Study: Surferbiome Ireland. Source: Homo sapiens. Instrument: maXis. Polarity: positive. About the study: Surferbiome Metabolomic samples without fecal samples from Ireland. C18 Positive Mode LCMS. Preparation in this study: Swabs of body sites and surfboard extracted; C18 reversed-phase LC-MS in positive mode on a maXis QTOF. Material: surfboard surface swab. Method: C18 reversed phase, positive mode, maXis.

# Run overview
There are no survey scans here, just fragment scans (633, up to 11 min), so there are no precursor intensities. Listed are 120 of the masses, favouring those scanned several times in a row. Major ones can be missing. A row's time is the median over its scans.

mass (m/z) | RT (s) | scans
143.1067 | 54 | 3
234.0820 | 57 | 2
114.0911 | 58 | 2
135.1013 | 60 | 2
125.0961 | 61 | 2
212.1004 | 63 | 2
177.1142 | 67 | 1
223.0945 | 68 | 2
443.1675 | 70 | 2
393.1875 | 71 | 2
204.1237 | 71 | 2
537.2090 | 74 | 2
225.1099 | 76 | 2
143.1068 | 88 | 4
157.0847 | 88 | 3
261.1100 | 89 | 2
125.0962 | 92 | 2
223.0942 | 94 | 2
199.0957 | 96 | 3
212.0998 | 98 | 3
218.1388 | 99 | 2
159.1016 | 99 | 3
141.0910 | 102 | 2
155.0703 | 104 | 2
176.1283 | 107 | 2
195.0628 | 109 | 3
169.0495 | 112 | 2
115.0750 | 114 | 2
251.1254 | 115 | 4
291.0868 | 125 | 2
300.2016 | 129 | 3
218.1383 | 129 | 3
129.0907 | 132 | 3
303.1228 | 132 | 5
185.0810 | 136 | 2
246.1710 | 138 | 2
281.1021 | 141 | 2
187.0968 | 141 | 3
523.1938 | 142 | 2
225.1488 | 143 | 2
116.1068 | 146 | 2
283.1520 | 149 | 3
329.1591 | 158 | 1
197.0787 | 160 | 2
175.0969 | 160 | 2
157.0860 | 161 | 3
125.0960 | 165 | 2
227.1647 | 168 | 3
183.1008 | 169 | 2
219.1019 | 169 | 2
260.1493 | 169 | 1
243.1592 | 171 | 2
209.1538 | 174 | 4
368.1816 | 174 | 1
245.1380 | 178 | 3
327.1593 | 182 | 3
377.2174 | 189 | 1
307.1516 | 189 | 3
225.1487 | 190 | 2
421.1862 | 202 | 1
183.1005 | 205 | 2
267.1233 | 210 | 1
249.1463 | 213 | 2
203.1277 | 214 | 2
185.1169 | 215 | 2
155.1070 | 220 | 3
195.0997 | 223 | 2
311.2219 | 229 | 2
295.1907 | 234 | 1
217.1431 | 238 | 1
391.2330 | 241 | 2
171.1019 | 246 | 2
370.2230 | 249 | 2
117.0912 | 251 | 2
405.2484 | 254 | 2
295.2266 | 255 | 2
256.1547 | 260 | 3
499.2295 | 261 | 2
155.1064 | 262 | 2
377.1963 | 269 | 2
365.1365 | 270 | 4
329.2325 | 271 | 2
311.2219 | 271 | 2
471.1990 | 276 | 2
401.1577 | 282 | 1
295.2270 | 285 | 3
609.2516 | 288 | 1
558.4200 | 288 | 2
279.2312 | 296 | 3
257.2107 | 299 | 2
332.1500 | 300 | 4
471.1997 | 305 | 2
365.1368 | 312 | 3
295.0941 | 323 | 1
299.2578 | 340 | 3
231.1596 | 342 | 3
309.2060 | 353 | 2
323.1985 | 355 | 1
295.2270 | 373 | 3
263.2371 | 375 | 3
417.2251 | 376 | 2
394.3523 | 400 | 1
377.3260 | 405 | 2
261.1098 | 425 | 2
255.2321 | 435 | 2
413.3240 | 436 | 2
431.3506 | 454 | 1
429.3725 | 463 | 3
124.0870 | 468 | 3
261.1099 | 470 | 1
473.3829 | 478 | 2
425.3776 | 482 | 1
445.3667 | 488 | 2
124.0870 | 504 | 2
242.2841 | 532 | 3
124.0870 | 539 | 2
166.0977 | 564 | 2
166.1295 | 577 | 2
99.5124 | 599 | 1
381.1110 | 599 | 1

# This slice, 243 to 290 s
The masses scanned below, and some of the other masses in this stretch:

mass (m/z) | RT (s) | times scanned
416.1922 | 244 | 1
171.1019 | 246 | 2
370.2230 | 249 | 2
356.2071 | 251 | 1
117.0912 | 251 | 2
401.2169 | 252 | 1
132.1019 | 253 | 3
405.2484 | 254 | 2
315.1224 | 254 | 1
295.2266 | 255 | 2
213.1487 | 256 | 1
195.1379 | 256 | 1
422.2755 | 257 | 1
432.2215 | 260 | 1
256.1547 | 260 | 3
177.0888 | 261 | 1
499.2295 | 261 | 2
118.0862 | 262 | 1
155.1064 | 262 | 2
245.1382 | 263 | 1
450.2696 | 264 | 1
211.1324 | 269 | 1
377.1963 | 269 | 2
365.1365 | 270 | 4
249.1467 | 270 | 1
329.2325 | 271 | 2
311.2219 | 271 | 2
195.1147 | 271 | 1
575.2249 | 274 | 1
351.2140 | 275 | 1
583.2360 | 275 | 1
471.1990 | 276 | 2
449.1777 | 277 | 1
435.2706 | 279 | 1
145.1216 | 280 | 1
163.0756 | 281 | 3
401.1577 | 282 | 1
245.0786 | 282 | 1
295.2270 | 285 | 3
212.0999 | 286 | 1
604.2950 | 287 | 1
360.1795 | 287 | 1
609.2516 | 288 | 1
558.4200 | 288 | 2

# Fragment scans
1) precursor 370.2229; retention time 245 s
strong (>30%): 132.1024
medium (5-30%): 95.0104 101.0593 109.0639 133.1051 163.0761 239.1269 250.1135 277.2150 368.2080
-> Best ion formula, uncertain: C19H32NO6+. Estimated probability 0.79.
Peak formulas, by exact mass:
  277.2150 C18H29O2+ (loss of CH3NO4)
  239.1269 C13H19O4+
  163.0761 C10H11O2+
  132.1024 C6H14NO2+
  109.0639 C7H9O+
  101.0593 C5H9O2+

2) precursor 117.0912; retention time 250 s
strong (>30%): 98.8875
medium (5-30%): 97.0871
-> Best ion formula, uncertain: C6H13O2+. This scan alone may not settle the call. Some main peaks are unassigned, so the spectrum may be mixed.

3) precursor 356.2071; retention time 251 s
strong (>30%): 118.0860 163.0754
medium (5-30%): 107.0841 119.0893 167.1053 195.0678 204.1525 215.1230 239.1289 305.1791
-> Best ion formula, uncertain: C18H30NO6+. The call may need more than this one scan. Some main peaks are unassigned, so the spectrum may be mixed.

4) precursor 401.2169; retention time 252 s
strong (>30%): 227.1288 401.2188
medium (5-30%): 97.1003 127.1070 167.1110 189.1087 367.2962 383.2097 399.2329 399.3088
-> Best ion formula, uncertain: C20H33O8+. This scan alone may not settle the call. Some main peaks are unassigned, so the spectrum may be mixed.

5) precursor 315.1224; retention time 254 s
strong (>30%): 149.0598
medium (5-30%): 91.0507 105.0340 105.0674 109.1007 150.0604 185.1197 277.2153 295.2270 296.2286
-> [M+H]+ of C18H18O5; a weak lead is Diethylene glycol dibenzoate, O=C(OCCOCCOC(=O)c1ccccc1)c1ccccc1 or something close to it. Estimated probability 0.60.
Peak formulas, by exact mass:
  149.0598 C9H9O2+
  109.1007 C8H13+
  105.0340 C7H5O+
Structure candidates for C18H18O5 [M+H]+, most likely first:
  Diethylene glycol dibenzoate, O=C(OCCOCCOC(=O)c1ccccc1)c1ccccc1 43%
  not listed 57%

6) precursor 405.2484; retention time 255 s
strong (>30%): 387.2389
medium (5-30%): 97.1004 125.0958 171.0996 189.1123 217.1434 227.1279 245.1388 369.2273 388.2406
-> Best ion formula, uncertain: C20H37O8+.
Peak formulas, by exact mass:
  387.2389 C20H35O7+ (loss of H2O)
  369.2273 C20H33O6+ (loss of 2 H2O)
  245.1388 C12H21O5+
  227.1279 C12H19O4+
  217.1434 C11H21O4+
  189.1123 C9H17O4+
  125.0958 C8H13O+
  97.1004 C7H13+

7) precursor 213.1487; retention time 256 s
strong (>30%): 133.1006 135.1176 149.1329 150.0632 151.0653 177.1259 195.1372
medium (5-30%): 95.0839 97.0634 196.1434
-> Ion formula C12H21O3+; adduct and structure open. Some main peaks are unassigned, so the spectrum may be mixed.

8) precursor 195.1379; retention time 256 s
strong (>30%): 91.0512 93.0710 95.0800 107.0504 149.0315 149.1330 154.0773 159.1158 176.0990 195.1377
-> Ion formula C12H19O2+; adduct and structure open. Some main peaks are unassigned, so the spectrum may be mixed.

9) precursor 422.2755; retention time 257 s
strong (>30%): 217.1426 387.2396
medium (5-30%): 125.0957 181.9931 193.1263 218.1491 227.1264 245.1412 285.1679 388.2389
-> Best ion formula, uncertain: C20H40NO8+.
Peak formulas, by exact mass:
  387.2396 C20H35O7+ (loss of H2O + NH3)
  227.1264 C12H19O4+
  217.1426 C11H21O4+
  181.9931 C3H4NO8+
  125.0957 C8H13O+

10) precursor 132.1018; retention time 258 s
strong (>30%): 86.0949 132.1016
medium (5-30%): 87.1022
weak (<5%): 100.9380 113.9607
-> Ion formula C6H14NO2+; adduct and structure open. This scan alone may not settle the call.

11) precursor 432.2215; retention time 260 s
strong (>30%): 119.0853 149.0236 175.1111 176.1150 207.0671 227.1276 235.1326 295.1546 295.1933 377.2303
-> Small ions: 119.0853 C9H11+.

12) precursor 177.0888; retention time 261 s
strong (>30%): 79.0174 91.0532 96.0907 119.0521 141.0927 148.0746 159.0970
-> Best ion formula, uncertain: C9H14NaO2+. Some main peaks are unassigned, so the spectrum may be mixed.

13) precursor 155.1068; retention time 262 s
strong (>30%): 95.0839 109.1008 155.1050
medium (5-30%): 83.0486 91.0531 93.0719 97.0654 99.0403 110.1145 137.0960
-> Mass differences fit H2O to 137.0960, CH2O2 to 109.1008. Small ions: 109.1008 C8H13+, 97.0654 C6H9O+.

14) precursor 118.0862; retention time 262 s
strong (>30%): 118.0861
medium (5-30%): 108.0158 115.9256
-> Best ion formula, uncertain: C5H12NO2+. This scan alone may not settle the call.

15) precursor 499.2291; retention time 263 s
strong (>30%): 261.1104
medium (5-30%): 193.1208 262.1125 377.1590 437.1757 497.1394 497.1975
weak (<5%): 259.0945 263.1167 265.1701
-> Best ion formula, uncertain: C26H36NaO8+. Estimated probability 0.88.
Peak formulas, by exact mass:
  261.1104 C13H18NaO4+
  259.0945 C13H16NaO4+
  193.1208 C10H18NaO2+

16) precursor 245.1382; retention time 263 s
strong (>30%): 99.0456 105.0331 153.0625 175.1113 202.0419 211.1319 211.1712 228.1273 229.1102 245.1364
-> No confident match or formula.

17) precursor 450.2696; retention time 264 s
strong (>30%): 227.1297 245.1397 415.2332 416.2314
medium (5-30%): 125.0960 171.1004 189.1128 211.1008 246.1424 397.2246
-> Ion formula C21H40NO9+; adduct and structure open. Estimated probability 0.98. Likely class: Glycerolipids. This scan alone may not settle the call.
Peak formulas, by exact mass:
  415.2332 C21H35O8+ (loss of H2O + NH3)
  397.2246 C21H33O7+ (loss of 2 H2O + NH3)
  245.1397 C12H21O5+
  227.1297 C15H17NO+•
  189.1128 C9H17O4+
  125.0960 C8H13O+

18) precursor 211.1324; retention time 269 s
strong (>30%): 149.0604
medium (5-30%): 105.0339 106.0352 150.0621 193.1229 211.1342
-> Likely formula C12H18O3 ([M+H]+, ion C12H19O3+). This scan alone may not settle the call. Estimated probability 0.89.
Peak formulas, by exact mass:
  211.1342 C12H19O3+ (precursor)
  193.1229 C12H17O2+ (loss of H2O)
  149.0604 C9H9O2+
  105.0339 C7H5O+

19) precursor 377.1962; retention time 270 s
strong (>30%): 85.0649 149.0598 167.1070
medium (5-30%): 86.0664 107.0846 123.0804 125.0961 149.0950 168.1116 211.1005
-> Best ion formula, uncertain: C21H29O6+. Estimated probability 0.76.
Peak formulas, by exact mass:
  167.1070 C10H15O2+
  149.0598 C9H9O2+
  125.0961 C8H13O+
  123.0804 C8H11O+
  107.0846 C8H11+
  85.0649 C5H9O+

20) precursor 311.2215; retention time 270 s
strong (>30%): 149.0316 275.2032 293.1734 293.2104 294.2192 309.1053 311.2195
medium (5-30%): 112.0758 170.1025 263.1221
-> Best ion formula, uncertain: C18H31O4+. Some main peaks are unassigned, so the spectrum may be mixed.

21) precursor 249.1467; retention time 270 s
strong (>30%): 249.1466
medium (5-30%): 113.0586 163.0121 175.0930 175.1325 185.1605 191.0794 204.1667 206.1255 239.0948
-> Best ion formula, uncertain: C13H22NaO3+. Another ion of the same compound would help confirm this.

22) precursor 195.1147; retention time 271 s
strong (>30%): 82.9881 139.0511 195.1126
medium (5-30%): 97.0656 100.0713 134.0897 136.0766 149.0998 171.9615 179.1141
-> Mass differences fit C4H8 to 139.0511. Small ions: 136.0766 C8H10NO+, 97.0656 C6H9O+.

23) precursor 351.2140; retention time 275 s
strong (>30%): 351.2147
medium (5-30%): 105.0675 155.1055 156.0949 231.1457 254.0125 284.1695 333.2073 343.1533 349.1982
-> Best ion formula, uncertain: C18H32NaO5+. Another ion of the same compound would help confirm this.

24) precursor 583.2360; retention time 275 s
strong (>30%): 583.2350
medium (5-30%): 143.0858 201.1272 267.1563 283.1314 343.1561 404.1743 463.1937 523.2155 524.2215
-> Mass differences fit C2H4O2 to 523.2155. Small ions: 143.0858 C11H11+.

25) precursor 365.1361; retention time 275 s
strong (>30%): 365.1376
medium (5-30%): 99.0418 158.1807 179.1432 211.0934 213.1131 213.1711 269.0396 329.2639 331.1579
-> Best ion formula, uncertain: C20H22NaO5+.

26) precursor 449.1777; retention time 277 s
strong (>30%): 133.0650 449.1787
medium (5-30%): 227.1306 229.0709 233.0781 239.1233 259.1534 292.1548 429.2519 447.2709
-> Unassigned.

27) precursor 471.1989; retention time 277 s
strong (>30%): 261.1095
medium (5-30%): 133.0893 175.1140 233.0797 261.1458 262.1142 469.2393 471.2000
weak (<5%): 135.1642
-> Best ion formula, uncertain: C24H32NaO8+. Estimated probability 0.54.
Peak formulas, by exact mass:
  471.2000 C24H32NaO8+ (precursor)
  261.1458 C14H22NaO3+
  261.1095 C13H18NaO4+
Structure candidates for C24H32O8 [M+Na]+, most likely first:
  c1ccc2c(c1)OCCOCCOCCOc1ccccc1OCCOCCOCCO2 13%
  not listed 87%

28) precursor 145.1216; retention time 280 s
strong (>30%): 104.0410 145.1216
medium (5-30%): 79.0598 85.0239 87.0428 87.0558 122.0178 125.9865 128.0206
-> Best ion formula, uncertain: C8H17O2+. This scan alone may not settle the call.

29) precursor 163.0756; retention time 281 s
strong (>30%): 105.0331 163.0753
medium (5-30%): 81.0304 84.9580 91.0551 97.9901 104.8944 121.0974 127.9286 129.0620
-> Likely formula C10H10O2 ([M+H]+, ion C10H11O2+). Estimated probability 0.87.
Peak formulas, by exact mass:
  163.0753 C10H11O2+ (precursor)
  105.0331 C7H5O+ (loss of C3H6O)
  91.0551 C7H7+ (loss of C3H4O2)
Structure candidates for C10H10O2 [M+H]+, most likely first:
  Benzoylacetone, CC(=O)CC(=O)c1ccccc1 29%
  6-(furan-2-yl)hex-5-yn-2-one, CC(=O)CCC#Cc1ccco1 19%
  1-(7-methoxycyclohepta-1,3,4,6-tetraen-1-yl)ethanone, COC1=CC=C=CC=C1C(C)=O 16%
  not listed 36%

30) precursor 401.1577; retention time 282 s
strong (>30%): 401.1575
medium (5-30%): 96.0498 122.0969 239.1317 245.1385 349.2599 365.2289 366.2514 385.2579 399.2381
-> Best ion formula, uncertain: C20H26NaO7+.

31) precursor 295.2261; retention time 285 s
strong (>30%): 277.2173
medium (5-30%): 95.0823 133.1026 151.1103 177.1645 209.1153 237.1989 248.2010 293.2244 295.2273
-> Best ion formula, uncertain: C18H31O3+. Some main peaks are unassigned, so the spectrum may be mixed.

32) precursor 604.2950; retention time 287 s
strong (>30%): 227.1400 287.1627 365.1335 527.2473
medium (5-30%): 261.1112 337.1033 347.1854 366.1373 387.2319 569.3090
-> Best ion formula, uncertain: C28H46NO13+. Another ion of the same compound would help confirm this.

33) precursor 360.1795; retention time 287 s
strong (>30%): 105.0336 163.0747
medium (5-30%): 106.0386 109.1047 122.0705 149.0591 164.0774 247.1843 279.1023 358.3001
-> Best ion formula, uncertain: C20H26NO5+. Estimated probability 0.58.
Peak formulas, by exact mass:
  279.1023 C18H15O3+
  163.0747 C10H11O2+
  149.0591 C9H9O2+
  105.0336 C7H5O+

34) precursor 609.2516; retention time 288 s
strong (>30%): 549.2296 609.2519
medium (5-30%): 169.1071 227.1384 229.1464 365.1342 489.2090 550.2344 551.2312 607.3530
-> Best ion formula, uncertain: C28H42NaO13+.

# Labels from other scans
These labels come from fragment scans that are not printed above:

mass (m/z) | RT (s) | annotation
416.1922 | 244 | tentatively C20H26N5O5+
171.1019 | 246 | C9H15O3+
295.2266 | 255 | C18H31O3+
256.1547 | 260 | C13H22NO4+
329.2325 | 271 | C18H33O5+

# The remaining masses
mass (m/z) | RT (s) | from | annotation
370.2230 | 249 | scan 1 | tentatively C19H32NO6+
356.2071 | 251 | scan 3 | tentatively C18H30NO6+ (the spectrum may be mixed)
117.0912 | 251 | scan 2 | tentatively C6H13O2+ (the spectrum may be mixed)
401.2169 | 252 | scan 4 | tentatively C20H33O8+ (the spectrum may be mixed)
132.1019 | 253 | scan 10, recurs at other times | probably C6H14NO2+ (perhaps background, or a peak's tail)
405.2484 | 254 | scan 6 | tentatively C20H37O8+
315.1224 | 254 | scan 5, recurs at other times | tentatively Diethylene glycol dibenzoate or an isomer, C18H18O5 [M+H]+, usually a lab contaminant (perhaps background, or a peak's tail)
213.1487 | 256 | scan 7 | probably C12H21O3+ (the spectrum may be mixed)
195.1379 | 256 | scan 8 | probably C12H19O2+ (the spectrum may be mixed)
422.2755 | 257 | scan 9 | tentatively C20H40NO8+
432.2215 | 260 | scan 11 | unlabelled
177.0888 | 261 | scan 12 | tentatively C9H14NaO2+ (the spectrum may be mixed)
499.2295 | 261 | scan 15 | tentatively C26H36NaO8+
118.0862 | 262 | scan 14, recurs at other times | tentatively C5H12NO2+ (perhaps background, or a peak's tail)
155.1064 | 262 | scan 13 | unlabelled
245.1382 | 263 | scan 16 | unlabelled
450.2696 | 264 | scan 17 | probably C21H40NO9+
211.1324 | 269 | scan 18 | probably C12H18O3 [M+H]+
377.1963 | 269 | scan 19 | tentatively C21H29O6+
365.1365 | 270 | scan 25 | tentatively C20H22NaO5+
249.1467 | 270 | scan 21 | tentatively C13H22NaO3+
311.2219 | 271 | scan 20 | tentatively C18H31O4+ (the spectrum may be mixed)
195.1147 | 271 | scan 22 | unlabelled
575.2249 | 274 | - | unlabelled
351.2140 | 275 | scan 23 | tentatively C18H32NaO5+
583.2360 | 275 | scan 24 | unlabelled
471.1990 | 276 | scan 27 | tentatively C24H32NaO8+
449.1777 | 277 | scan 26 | unlabelled
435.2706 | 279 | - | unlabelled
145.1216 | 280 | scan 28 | tentatively C8H17O2+
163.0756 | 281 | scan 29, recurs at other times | probably C10H10O2 [M+H]+ (perhaps background, or a peak's tail)
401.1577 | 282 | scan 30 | tentatively C20H26NaO7+
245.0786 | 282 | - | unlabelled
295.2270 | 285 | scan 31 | tentatively C18H31O3+ (the spectrum may be mixed)
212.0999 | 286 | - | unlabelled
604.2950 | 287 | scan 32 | tentatively C28H46NO13+
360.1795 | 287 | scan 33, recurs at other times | tentatively C20H26NO5+ (perhaps background, or a peak's tail)
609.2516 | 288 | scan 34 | tentatively C28H42NaO13+
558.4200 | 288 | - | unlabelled